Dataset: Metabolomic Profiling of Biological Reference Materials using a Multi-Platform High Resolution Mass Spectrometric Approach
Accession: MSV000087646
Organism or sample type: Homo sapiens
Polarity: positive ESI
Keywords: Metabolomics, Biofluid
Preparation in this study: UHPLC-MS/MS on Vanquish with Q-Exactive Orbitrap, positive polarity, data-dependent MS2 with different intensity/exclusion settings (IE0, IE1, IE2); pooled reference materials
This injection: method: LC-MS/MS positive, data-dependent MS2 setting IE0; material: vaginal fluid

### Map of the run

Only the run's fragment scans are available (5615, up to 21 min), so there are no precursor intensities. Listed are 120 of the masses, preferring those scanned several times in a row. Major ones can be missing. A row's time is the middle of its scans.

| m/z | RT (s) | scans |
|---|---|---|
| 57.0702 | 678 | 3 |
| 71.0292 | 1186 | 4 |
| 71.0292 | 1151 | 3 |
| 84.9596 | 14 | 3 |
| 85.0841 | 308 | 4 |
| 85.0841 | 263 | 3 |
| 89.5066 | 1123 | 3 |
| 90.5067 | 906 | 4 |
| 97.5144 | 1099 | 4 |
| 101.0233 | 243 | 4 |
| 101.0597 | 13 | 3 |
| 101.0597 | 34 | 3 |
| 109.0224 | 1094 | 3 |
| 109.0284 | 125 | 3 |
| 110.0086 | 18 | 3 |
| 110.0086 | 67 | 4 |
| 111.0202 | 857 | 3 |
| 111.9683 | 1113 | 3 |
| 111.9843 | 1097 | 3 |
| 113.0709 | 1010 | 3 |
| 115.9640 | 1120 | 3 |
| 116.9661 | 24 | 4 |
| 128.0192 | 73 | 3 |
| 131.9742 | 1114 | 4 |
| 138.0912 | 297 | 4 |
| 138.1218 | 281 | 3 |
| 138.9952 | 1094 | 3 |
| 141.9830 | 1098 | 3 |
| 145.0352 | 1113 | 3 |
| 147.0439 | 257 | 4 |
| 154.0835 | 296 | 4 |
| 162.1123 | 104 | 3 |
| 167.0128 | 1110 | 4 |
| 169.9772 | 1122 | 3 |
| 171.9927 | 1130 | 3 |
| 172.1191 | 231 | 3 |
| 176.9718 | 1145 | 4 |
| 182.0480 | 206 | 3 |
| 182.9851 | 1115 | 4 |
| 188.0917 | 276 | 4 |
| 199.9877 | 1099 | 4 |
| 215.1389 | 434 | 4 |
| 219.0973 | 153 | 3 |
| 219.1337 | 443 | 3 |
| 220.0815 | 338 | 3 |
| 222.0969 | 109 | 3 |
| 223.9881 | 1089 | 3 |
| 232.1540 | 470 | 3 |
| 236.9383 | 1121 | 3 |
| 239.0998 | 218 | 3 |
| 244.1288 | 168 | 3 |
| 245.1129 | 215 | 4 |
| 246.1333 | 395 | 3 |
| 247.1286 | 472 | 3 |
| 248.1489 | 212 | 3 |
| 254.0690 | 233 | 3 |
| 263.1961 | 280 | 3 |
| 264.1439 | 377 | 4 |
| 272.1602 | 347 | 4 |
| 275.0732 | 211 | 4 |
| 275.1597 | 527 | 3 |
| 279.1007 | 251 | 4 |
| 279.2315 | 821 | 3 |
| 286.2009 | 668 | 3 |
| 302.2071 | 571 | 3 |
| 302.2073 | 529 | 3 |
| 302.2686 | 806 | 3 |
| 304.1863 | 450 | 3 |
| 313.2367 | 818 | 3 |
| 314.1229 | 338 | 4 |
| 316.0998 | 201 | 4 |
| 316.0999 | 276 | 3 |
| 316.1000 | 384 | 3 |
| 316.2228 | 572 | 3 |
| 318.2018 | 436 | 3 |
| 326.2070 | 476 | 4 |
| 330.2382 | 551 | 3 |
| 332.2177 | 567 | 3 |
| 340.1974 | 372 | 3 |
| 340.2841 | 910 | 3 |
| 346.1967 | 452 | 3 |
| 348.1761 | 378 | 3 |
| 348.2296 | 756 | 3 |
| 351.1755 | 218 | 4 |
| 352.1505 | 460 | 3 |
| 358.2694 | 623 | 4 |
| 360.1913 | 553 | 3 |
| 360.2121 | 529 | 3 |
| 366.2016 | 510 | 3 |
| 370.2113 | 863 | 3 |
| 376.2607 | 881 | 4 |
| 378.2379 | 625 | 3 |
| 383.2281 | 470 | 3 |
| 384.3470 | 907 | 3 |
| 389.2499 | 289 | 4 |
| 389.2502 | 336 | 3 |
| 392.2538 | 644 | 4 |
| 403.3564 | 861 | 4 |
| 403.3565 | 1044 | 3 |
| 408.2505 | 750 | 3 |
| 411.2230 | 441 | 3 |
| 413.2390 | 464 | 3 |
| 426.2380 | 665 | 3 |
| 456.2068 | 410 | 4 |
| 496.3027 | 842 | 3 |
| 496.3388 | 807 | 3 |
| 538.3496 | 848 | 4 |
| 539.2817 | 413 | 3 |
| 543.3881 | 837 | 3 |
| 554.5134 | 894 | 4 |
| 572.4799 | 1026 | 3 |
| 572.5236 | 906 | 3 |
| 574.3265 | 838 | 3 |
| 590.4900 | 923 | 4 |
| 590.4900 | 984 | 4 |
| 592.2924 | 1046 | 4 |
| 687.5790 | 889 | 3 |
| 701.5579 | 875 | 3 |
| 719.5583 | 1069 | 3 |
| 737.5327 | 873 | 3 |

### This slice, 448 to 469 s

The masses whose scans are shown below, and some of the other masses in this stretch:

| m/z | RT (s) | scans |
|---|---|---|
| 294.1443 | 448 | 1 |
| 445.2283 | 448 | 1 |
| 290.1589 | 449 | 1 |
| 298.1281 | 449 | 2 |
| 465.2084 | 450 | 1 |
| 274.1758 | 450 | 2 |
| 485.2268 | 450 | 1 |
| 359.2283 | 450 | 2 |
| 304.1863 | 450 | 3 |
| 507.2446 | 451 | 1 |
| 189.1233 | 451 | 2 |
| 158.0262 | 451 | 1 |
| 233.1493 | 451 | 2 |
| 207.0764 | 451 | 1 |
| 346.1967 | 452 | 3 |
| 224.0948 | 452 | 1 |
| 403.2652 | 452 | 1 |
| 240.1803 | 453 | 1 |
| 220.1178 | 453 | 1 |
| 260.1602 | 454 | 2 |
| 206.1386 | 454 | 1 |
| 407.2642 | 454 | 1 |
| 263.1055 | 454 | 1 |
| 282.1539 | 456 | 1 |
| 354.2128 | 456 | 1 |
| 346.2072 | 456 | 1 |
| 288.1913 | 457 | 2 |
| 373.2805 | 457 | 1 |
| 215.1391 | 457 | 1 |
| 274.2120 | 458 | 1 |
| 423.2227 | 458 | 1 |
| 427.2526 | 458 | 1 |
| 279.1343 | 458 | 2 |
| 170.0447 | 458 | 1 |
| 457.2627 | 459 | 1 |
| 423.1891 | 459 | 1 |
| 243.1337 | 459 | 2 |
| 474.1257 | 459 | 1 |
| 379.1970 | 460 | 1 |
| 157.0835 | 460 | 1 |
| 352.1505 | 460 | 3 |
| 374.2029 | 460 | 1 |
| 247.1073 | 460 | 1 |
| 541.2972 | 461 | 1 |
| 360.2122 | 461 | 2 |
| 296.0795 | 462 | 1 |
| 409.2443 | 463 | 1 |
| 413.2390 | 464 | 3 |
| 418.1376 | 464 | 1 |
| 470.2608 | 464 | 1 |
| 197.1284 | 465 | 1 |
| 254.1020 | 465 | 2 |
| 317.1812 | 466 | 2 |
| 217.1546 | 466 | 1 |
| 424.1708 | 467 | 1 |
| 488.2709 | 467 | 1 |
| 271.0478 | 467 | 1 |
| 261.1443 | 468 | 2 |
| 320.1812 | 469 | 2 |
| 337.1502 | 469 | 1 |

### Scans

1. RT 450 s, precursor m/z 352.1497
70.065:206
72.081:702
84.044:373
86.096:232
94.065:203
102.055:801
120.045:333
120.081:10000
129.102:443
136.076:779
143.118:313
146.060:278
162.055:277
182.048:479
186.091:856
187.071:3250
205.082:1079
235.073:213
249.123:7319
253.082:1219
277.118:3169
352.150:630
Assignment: Likely Phe-Glu-Gly, NC(Cc1ccccc1)C(=O)NC(CCC(=O)O)C(=O)NCC(=O)O or a close isomer (C16H21N3O6, [M+H]+). (p = 0.73). Class: Polypeptides.
Assigned peaks:
- 72.081: C4H10N+
- 102.055: C4H8NO2+
- 120.081: C8H10N+
- 129.102: C6H13N2O+
- 136.076: C8H10NO+
- 186.091: C12H12NO+
- 187.071: C7H11N2O4+
- 205.082: C7H13N2O5+
- 249.123: C13H17N2O3+
- 253.082: C11H13N2O5+ (C5H9NO lost)
- 277.118: C14H17N2O4+ (C2H5NO2 lost)
- 352.150: C16H22N3O6+ precursor

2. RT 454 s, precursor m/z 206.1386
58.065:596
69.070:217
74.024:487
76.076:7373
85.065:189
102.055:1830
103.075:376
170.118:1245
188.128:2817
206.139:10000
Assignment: Putatively Dexpanthenol (C9H19NO4, [M+H]+): CC(C)(CO)C(O)C(=O)NCCCO. Belongs to Lipids and lipid-like molecules > Fatty Acyls.
Assigned peaks:
- 58.065: C3H8N+
- 69.070: C5H9+
- 74.024: C2H4NO2+
- 76.076: C3H10NO+
- 85.065: C5H9O+
- 102.055: C4H8NO2+ (*C(=O)NCCCO)
- 103.075: C5H11O2+ (*C(O)C(C)(C)CO)
- 170.118: C9H16NO2+ (2 H2O lost)
- 188.128: C9H18NO3+ (H2O lost)
- 206.139: C9H20NO4+ precursor

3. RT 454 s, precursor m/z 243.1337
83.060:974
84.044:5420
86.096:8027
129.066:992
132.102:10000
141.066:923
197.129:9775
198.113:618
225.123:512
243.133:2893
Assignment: Composition C11H19N2O4+; not identified further. (p = 1.00). Class: Carboxylic acids and derivatives.
Assigned peaks:
- 83.060: C4H7N2+
- 84.044: C4H6NO+
- 86.096: C5H12N+
- 129.066: C5H9N2O2+
- 132.102: C6H14NO2+
- 141.066: C6H9N2O2+
- 197.129: C10H17N2O2+ (CH2O2 lost)
- 198.113: C10H16NO3+ (CH3NO lost)
- 225.123: C11H17N2O3+ (H2O lost)
- 243.133: C11H19N2O4+ precursor

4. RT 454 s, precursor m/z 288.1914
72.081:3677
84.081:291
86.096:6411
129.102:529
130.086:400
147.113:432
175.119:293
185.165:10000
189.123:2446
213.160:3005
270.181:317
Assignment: Ion C13H26N3O4+, likely [M+H]+ of C13H25N3O4; structure open. (p = 0.98). Class: Polypeptides.
Assigned peaks:
- 72.081: C4H10N+
- 86.096: C5H12N+
- 129.102: C6H13N2O+
- 130.086: C6H12NO2+
- 147.113: C6H15N2O2+
- 185.165: C10H21N2O+
- 189.123: C8H17N2O3+ (C5H9NO lost)
- 213.160: C11H21N2O2+ (C2H5NO2 lost)

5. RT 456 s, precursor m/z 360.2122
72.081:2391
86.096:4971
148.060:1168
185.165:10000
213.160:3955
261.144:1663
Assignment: Ion C16H30N3O6+, likely [M+H]+ of C16H29N3O6; structure open. (p = 0.98). Class: Polypeptides.
Assigned peaks:
- 72.081: C4H10N+
- 86.096: C5H12N+
- 148.060: C5H10NO4+
- 185.165: C10H21N2O+
- 213.160: C11H21N2O2+
- 261.144: C11H21N2O5+ (C5H9NO lost)
Ranked candidates for C16H29N3O6 [M+H]+:
- Leu-Val-Glu, CC(C)CC(N)C(=O)NC(C(=O)NC(CCC(=O)O)C(=O)O)C(C)C, p=18%
- Ile-Val-Glu, CCC(C)C(N)C(=O)NC(C(=O)NC(CCC(=O)O)C(=O)O)C(C)C, p=9%
- Val-Leu-Glu, CC(C)CC(NC(=O)C(N)C(C)C)C(=O)NC(CCC(=O)O)C(=O)O, p=4%
- not listed, p=69%

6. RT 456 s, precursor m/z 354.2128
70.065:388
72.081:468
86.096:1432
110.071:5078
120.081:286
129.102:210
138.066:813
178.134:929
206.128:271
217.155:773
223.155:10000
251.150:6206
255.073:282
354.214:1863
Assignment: Ion C16H28N5O4+, likely [M+H]+ of C16H27N5O4; structure open. (p = 0.98).
Assigned peaks:
- 72.081: C4H10N+
- 86.096: C5H12N+
- 110.071: C5H8N3+
- 138.066: C6H8N3O+
- 178.134: C10H16N3+
- 217.155: C10H21N2O3+
- 223.155: C11H19N4O+
- 251.150: C12H19N4O2+
- 354.214: C16H28N5O4+ precursor

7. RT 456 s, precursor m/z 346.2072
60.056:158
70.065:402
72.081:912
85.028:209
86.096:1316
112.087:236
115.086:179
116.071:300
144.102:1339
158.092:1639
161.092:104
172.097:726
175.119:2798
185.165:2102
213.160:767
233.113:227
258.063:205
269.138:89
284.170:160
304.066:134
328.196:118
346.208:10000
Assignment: Ion C14H28N5O5+, likely [M+H]+ of C14H27N5O5; structure open. (p = 0.91).
Assigned peaks:
- 70.065: C4H8N+
- 72.081: C4H10N+
- 85.028: C4H5O2+
- 86.096: C5H12N+
- 112.087: C5H10N3+
- 115.086: C5H11N2O+
- 116.071: C5H10NO2+
- 144.102: C7H14NO2+
- 158.092: C6H12N3O2+
- 172.097: C8H14NO3+
- 175.119: C6H15N4O2+
- 185.165: C10H21N2O+
- 213.160: C11H21N2O2+
- 233.113: C9H17N2O5+
- 346.208: C14H28N5O5+ precursor

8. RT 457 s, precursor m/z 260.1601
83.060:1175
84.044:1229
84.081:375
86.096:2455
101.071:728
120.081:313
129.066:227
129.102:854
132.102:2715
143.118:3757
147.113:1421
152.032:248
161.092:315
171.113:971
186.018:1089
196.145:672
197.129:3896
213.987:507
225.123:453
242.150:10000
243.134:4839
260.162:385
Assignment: Ion C11H22N3O4+, likely [M+H]+ of C11H21N3O4; structure open. (p = 0.96).
Assigned peaks:
- 83.060: C4H7N2+
- 84.044: C4H6NO+
- 86.096: C5H12N+
- 101.071: C4H9N2O+
- 129.102: C6H13N2O+
- 132.102: C6H14NO2+
- 143.118: C7H15N2O+
- 147.113: C6H15N2O2+
- 171.113: C8H15N2O2+ (C3H7NO2 lost)
- 196.145: C10H18N3O+ (CH2O2 + H2O lost)
- 197.129: C10H17N2O2+ (CH5NO2 lost)
- 225.123: C11H17N2O3+ (H2O + NH3 lost)
- 242.150: C11H20N3O3+ (H2O lost)
- 243.134: C11H19N2O4+ (NH3 lost)
- 260.162: C11H22N3O4+ precursor
Ranked candidates for C11H21N3O4 [M+H]+:
- Gln-Ile, CCC(C)C(NC(=O)C(N)CCC(N)=O)C(=O)O, p=10%
- Gln-Leu, CC(C)CC(NC(=O)C(N)CCC(N)=O)C(=O)O, p=6%
- not listed, p=84%

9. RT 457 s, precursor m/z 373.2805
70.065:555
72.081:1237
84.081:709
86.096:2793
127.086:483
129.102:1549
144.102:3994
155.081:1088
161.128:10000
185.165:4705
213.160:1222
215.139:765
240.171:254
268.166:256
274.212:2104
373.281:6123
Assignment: Ion C18H37N4O4+, likely [M+H]+ of C18H36N4O4; structure open. (p = 0.96). Class: Polypeptides.
Assigned peaks:
- 70.065: C4H8N+
- 72.081: C4H10N+
- 84.081: C5H10N+
- 86.096: C5H12N+
- 127.086: C6H11N2O+
- 129.102: C6H13N2O+
- 144.102: C7H14NO2+
- 155.081: C7H11N2O2+
- 161.128: C7H17N2O2+
- 185.165: C10H21N2O+
- 213.160: C11H21N2O2+
- 215.139: C10H19N2O3+
- 274.212: C13H28N3O3+ (C5H9NO lost)
- 373.281: C18H37N4O4+ precursor

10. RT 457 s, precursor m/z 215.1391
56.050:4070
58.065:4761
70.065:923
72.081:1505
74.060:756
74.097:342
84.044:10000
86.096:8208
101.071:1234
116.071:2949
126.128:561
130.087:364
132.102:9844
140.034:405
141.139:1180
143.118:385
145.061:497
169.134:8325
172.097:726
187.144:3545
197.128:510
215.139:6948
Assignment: Composition C10H19N2O3+; not identified further. (p = 1.00). Class: Carboxylic acids and derivatives.
Assigned peaks:
- 56.050: C3H6N+
- 58.065: C3H8N+
- 70.065: C4H8N+
- 72.081: C4H10N+
- 74.060: C3H8NO+
- 84.044: C4H6NO+
- 86.096: C5H12N+
- 101.071: C4H9N2O+
- 116.071: C5H10NO2+ (C5H9NO lost)
- 126.128: C8H16N+ (C2H3NO3 lost)
- 132.102: C6H14NO2+ (C4H5NO lost)
- 141.139: C8H17N2+ (C2H2O3 lost)
- 145.061: C5H9N2O3+ (C5H10 lost)
- 169.134: C9H17N2O+ (CH2O2 lost)
- 172.097: C8H14NO3+ (C2H5N lost)
- 187.144: C9H19N2O2+ (CO lost)
- 197.128: C10H17N2O2+ (H2O lost)
- 215.139: C10H19N2O3+ precursor

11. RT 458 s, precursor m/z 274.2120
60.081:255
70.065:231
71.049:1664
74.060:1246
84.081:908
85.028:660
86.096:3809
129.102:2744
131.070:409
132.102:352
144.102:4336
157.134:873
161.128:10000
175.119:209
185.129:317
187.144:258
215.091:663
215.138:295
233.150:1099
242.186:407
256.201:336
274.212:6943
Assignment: Composition C13H28N3O3+; not identified further. (p = 1.00). Class: Carboxylic acids and derivatives.
Assigned peaks:
- 71.049: C4H7O+
- 74.060: C3H8NO+
- 84.081: C5H10N+
- 85.028: C4H5O2+
- 86.096: C5H12N+
- 129.102: C6H13N2O+
- 131.070: C6H11O3+
- 144.102: C7H14NO2+
- 157.134: C8H17N2O+
- 161.128: C7H17N2O2+
- 242.186: C12H24N3O2+ (CH4O lost)
- 274.212: C13H28N3O3+ precursor

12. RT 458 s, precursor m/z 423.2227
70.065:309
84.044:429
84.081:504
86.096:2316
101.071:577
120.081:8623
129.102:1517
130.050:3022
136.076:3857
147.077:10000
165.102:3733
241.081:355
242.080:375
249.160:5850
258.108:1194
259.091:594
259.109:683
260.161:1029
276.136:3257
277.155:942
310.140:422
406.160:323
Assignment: [M+H]+ of C20H30N4O6; a weak lead is Tyr-Leu-Gln, CC(C)CC(NC(=O)C(N)Cc1ccc(O)cc1)C(=O)NC(CCC(N)=O)C(=O)O or something close to it. (p = 0.52). Class: Polypeptides.
Assigned peaks:
- 84.044: C4H6NO+
- 84.081: C5H10N+
- 86.096: C5H12N+
- 101.071: C4H9N2O+
- 120.081: C8H10N+
- 129.102: C6H13N2O+
- 130.050: C5H8NO3+
- 136.076: C8H10NO+
- 147.077: C5H11N2O3+
- 165.102: C9H13N2O+
- 249.160: C14H21N2O2+
- 258.108: C10H16N3O5+
- 260.161: C11H22N3O4+
- 276.136: C16H20O4+•
- 277.155: C15H21N2O3+
- 310.140: C14H20N3O5+
Ranked candidates for C20H30N4O6 [M+H]+:
- Tyr-Leu-Gln, CC(C)CC(NC(=O)C(N)Cc1ccc(O)cc1)C(=O)NC(CCC(N)=O)C(=O)O, p=17%
- not listed, p=83%

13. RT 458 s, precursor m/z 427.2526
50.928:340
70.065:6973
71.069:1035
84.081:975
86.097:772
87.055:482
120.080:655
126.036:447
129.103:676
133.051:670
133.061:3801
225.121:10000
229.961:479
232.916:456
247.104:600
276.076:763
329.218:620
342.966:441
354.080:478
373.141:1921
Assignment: Fragments with one fitting formula: 129.103 C6H13N2O+, 120.080 C8H10N+, 86.097 C5H12N+, 84.081 C5H10N+, 70.065 C4H8N+. Commonly read as 70.065 (proline immonium), though other structures fit.

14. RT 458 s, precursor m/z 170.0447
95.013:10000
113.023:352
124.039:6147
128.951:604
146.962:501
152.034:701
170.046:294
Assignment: [M+H]+ of C7H7NO4: N-(2-furoyl)glycine, O=C(O)CNC(=O)c1ccco1. (p = 0.95).
Assigned peaks:
- 95.013: C5H3O2+ (*C(=O)c1ccco1)
- 124.039: C6H6NO2+ (CH2O2 lost)
- 152.034: C7H6NO3+ (H2O lost)
- 170.046: C7H8NO4+ precursor
Ranked candidates for C7H7NO4 [M+H]+:
- N-(2-furoyl)glycine, O=C(O)CNC(=O)c1ccco1, p=95%
- not listed, p=5%

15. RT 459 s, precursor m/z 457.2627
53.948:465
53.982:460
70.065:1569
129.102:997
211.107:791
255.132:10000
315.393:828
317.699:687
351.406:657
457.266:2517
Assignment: Fragments with one fitting formula: 129.102 C6H13N2O+, 70.065 C4H8N+. Commonly read as 70.065 (proline immonium), though other structures fit.

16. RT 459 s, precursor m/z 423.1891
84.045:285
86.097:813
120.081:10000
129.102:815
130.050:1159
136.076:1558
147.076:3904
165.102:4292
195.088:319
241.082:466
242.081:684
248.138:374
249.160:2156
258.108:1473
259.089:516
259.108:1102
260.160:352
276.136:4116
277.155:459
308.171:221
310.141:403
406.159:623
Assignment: [M+H]+ of C19H26N4O7; a weak lead is Phe-Gln-Glu, NC(=O)CCC(NC(=O)C(N)Cc1ccccc1)C(=O)NC(CCC(=O)O)C(=O)O or something close to it. (p = 0.66). Class: Polypeptides.
Assigned peaks:
- 86.097: C5H12N+
- 120.081: C8H10N+
- 129.102: C6H13N2O+
- 130.050: C5H8NO3+
- 136.076: C8H10NO+
- 147.076: C5H11N2O3+
- 165.102: C9H13N2O+
- 241.082: C10H13N2O5+
- 242.081: C14H12NO3+
- 249.160: C14H21N2O2+
- 258.108: C10H16N3O5+
- 259.108: C14H15N2O3+
- 277.155: C15H21N2O3+
- 310.141: C14H20N3O5+
- 406.159: C19H24N3O7+ (NH3 lost)

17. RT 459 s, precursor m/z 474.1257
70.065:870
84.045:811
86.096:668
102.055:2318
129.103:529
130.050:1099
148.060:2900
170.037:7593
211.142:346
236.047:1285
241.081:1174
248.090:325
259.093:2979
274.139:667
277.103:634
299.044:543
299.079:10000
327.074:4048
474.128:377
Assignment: Fragments with one fitting formula: 148.060 C5H10NO4+, 130.050 C5H8NO3+, 129.103 C6H13N2O+, 102.055 C4H8NO2+, 86.096 C5H12N+, 84.045 C4H6NO+, 70.065 C4H8N+.

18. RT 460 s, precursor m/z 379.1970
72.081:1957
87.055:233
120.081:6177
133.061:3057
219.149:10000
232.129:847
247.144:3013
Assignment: [M+H]+ of C18H26N4O5; a weak lead is Val-Phe-Asn, CC(C)C(N)C(=O)NC(Cc1ccccc1)C(=O)NC(CC(N)=O)C(=O)O or something close to it. (p = 0.63). Class: Polypeptides.
Assigned peaks:
- 72.081: C4H10N+
- 120.081: C8H10N+
- 133.061: C4H9N2O3+
- 219.149: C13H19N2O+
- 232.129: C9H18N3O4+
- 247.144: C14H19N2O2+

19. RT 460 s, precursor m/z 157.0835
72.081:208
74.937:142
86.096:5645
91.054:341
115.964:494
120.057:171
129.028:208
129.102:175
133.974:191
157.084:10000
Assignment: No annotation.

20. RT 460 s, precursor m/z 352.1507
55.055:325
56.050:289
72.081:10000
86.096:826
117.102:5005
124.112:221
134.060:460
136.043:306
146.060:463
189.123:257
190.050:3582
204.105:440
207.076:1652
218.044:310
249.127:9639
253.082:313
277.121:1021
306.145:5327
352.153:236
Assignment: Ion formula probably C16H22N3O6+. A better scan would help confirm this. (p = 0.70).
Assigned peaks:
- 72.081: C4H10N+
- 86.096: C5H12N+
- 117.102: C5H13N2O+
- 134.060: C8H8NO+
- 146.060: C9H8NO+
- 190.050: C10H8NO3+
- 207.076: C10H11N2O3+
- 306.145: C15H20N3O4+ (CH2O2 lost)
- 352.153: C16H22N3O6+ precursor
Ranked candidates for C16H21N3O6 [M+H]+:
- Phe-Glu-Gly, NC(Cc1ccccc1)C(=O)NC(CCC(=O)O)C(=O)NCC(=O)O, p=46%
- not listed, p=54%

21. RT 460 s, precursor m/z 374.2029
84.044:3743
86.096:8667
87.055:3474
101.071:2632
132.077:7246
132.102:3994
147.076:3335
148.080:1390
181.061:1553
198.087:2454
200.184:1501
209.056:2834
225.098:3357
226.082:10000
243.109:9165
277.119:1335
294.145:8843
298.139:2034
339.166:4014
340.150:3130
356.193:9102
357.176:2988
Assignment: Ion C15H28N5O6+, likely [M+H]+ of C15H27N5O6; structure open. (p = 0.98).
Assigned peaks:
- 84.044: C4H6NO+
- 86.096: C5H12N+
- 87.055: C3H7N2O+
- 101.071: C4H9N2O+
- 132.077: C4H10N3O2+
- 132.102: C6H14NO2+
- 147.076: C5H11N2O3+
- 181.061: C8H9N2O3+
- 198.087: C8H12N3O3+
- 225.098: C9H13N4O3+
- 226.082: C9H12N3O4+
- 243.109: C9H15N4O4+
- 277.119: C14H17N2O4+
- 294.145: C14H20N3O4+
- 298.139: C13H20N3O5+ (C2H8N2O lost)
- 339.166: C15H23N4O5+ (H2O + NH3 lost)
- 356.193: C15H26N5O5+ (H2O lost)
- 357.176: C15H25N4O6+ (NH3 lost)

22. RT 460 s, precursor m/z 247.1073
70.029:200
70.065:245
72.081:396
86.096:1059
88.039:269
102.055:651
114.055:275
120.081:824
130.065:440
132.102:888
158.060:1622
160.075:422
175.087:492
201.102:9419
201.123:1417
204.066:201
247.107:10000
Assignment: Ion C13H15N2O3+, likely [M+H]+ of C13H14N2O3; structure open. (p = 0.93). Class: Carboxylic acids and derivatives.
Assigned peaks:
- 72.081: C4H10N+
- 102.055: C4H8NO2+
- 120.081: C8H10N+
- 130.065: C9H8N+
- 158.060: C10H8NO+ (C3H7NO2 lost)
- 160.075: C10H10NO+ (C3H5NO2 lost)
- 175.087: C10H11N2O+ (C3H4O2 lost)
- 201.102: C12H13N2O+ (CH2O2 lost)
- 247.107: C13H15N2O3+ precursor
Ranked candidates for C13H14N2O3 [M+H]+:
- CC1NC(C(=O)O)CC12C(=O)Nc1ccccc12 (in silico), p=13%
- not listed, p=87%

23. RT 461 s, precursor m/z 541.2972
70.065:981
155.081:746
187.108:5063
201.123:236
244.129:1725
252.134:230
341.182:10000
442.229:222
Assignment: Ion C24H41N6O8+, likely [M+H]+ of C24H40N6O8; structure open. (p = 0.99).
Assigned peaks:
- 70.065: C4H8N+
- 155.081: C7H11N2O2+
- 187.108: C8H15N2O3+
- 244.129: C10H18N3O4+
- 341.182: C15H25N4O5+

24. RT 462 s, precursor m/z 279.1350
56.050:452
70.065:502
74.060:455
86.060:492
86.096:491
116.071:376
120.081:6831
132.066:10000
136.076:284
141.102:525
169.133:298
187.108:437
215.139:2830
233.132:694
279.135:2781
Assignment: Ion C14H19N2O4+, likely [M+H]+ of C14H18N2O4; structure open. (p = 0.91).
Assigned peaks:
- 56.050: C3H6N+
- 70.065: C4H8N+
- 74.060: C3H8NO+
- 86.060: C4H8NO+
- 86.096: C5H12N+
- 120.081: C8H10N+
- 132.066: C5H10NO3+
- 141.102: C7H13N2O+
- 187.108: C8H15N2O3+ (C6H4O lost)
- 279.135: C14H19N2O4+ precursor
Ranked candidates for C14H18N2O4 [M+H]+:
- NC(Cc1ccccc1)C(=O)N1CC(O)CC1C(=O)O, p=39%
- not listed, p=61%

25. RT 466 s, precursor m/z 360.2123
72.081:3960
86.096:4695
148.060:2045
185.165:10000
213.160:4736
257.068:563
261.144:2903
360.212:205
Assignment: Ion C16H30N3O6+, likely [M+H]+ of C16H29N3O6; structure open. (p = 0.97). Class: Polypeptides.
Assigned peaks:
- 72.081: C4H10N+
- 86.096: C5H12N+
- 148.060: C5H10NO4+
- 185.165: C10H21N2O+
- 213.160: C11H21N2O2+
- 261.144: C11H21N2O5+ (C5H9NO lost)
- 360.212: C16H30N3O6+ precursor
Ranked candidates for C16H29N3O6 [M+H]+:
- Leu-Val-Glu, CC(C)CC(N)C(=O)NC(C(=O)NC(CCC(=O)O)C(=O)O)C(C)C, p=18%
- Ile-Val-Glu, CCC(C)C(N)C(=O)NC(C(=O)NC(CCC(=O)O)C(=O)O)C(C)C, p=9%
- Val-Leu-Glu, CC(C)CC(NC(=O)C(N)C(C)C)C(=O)NC(CCC(=O)O)C(=O)O, p=4%
- not listed, p=69%

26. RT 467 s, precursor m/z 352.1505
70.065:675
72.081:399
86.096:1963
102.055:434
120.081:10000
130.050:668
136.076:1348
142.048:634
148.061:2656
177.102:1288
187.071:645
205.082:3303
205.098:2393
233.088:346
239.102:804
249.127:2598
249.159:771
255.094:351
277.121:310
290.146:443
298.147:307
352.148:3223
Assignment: Likely Phe-Gly-Glu, NC(Cc1ccccc1)C(=O)NCC(=O)NC(CCC(=O)O)C(=O)O or a close isomer (C16H21N3O6, [M+H]+). (p = 0.72). Class: Polypeptides.
Assigned peaks:
- 70.065: C4H8N+
- 86.096: C5H12N+
- 102.055: C4H8NO2+
- 120.081: C8H10N+
- 130.050: C5H8NO3+
- 136.076: C8H10NO+
- 148.061: C5H10NO4+
- 177.102: C10H13N2O+
- 187.071: C7H11N2O4+
- 205.082: C7H13N2O5+
- 205.098: C11H13N2O2+
- 239.102: C11H15N2O4+
- 249.159: C14H21N2O2+
- 352.148: C16H22N3O6+ precursor

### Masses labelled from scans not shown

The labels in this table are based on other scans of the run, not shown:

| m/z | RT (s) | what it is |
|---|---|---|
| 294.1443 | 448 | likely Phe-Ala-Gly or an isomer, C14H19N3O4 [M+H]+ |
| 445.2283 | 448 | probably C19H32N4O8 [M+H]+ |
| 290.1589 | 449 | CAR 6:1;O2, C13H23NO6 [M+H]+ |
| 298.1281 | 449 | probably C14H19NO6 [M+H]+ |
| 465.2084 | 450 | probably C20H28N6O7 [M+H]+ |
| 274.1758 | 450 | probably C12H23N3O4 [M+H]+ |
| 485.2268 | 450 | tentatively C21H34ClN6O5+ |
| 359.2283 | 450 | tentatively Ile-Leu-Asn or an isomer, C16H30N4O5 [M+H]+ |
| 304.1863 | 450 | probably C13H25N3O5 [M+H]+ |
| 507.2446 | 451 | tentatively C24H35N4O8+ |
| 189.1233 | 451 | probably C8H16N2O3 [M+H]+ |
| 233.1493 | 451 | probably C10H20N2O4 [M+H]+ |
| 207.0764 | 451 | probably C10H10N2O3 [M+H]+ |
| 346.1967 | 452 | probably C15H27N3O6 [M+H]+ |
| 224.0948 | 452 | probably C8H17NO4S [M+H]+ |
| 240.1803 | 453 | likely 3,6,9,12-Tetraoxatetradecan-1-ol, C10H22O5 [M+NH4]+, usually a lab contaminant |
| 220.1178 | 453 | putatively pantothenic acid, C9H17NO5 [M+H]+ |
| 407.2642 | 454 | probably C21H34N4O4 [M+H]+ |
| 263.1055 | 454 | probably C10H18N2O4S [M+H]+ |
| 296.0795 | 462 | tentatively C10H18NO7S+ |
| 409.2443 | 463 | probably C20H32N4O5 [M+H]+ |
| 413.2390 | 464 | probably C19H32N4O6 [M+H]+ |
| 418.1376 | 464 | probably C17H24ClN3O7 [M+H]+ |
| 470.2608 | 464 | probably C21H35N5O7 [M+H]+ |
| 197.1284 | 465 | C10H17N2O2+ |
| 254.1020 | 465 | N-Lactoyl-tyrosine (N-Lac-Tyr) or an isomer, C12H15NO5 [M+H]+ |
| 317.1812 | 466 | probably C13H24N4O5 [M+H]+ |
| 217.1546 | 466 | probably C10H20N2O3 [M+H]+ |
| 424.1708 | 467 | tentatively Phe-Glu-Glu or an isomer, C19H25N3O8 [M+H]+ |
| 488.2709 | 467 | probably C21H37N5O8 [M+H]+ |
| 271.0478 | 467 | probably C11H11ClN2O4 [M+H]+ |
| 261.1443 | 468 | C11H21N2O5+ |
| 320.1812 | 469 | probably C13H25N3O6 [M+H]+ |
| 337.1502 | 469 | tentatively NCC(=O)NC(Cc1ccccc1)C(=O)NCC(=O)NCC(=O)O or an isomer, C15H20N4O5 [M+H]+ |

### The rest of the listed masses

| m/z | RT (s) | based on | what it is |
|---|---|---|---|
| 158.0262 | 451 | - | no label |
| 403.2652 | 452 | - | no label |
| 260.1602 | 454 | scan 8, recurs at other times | probably C11H21N3O4 [M+H]+ (perhaps background, or a peak's tail) |
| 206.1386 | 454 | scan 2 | putatively Dexpanthenol, C9H19NO4 [M+H]+ |
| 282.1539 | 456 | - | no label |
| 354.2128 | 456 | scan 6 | probably C16H27N5O4 [M+H]+ |
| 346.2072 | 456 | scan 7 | probably C14H27N5O5 [M+H]+ |
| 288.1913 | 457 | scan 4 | probably C13H25N3O4 [M+H]+ |
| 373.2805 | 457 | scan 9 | probably C18H36N4O4 [M+H]+ |
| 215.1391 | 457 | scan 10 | C10H19N2O3+ |
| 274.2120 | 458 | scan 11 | C13H28N3O3+ |
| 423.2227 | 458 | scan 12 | tentatively Tyr-Leu-Gln or an isomer, C20H30N4O6 [M+H]+ |
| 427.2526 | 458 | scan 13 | no label |
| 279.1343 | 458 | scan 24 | probably C14H18N2O4 [M+H]+ |
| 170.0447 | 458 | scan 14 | N-(2-furoyl)glycine, C7H7NO4 [M+H]+ |
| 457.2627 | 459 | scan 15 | no label |
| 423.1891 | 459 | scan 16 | tentatively Phe-Gln-Glu or an isomer, C19H26N4O7 [M+H]+ |
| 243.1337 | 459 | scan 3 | C11H19N2O4+ |
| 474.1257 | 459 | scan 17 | no label |
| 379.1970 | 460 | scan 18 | tentatively Val-Phe-Asn or an isomer, C18H26N4O5 [M+H]+ |
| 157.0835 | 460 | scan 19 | no label |
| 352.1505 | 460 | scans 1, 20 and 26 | likely Phe-Glu-Gly or an isomer, C16H21N3O6 [M+H]+ |
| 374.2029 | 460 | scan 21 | probably C15H27N5O6 [M+H]+ |
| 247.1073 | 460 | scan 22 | probably C13H14N2O3 [M+H]+ |
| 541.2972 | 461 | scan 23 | probably C24H40N6O8 [M+H]+ |
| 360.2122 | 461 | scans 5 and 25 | probably C16H29N3O6 [M+H]+ |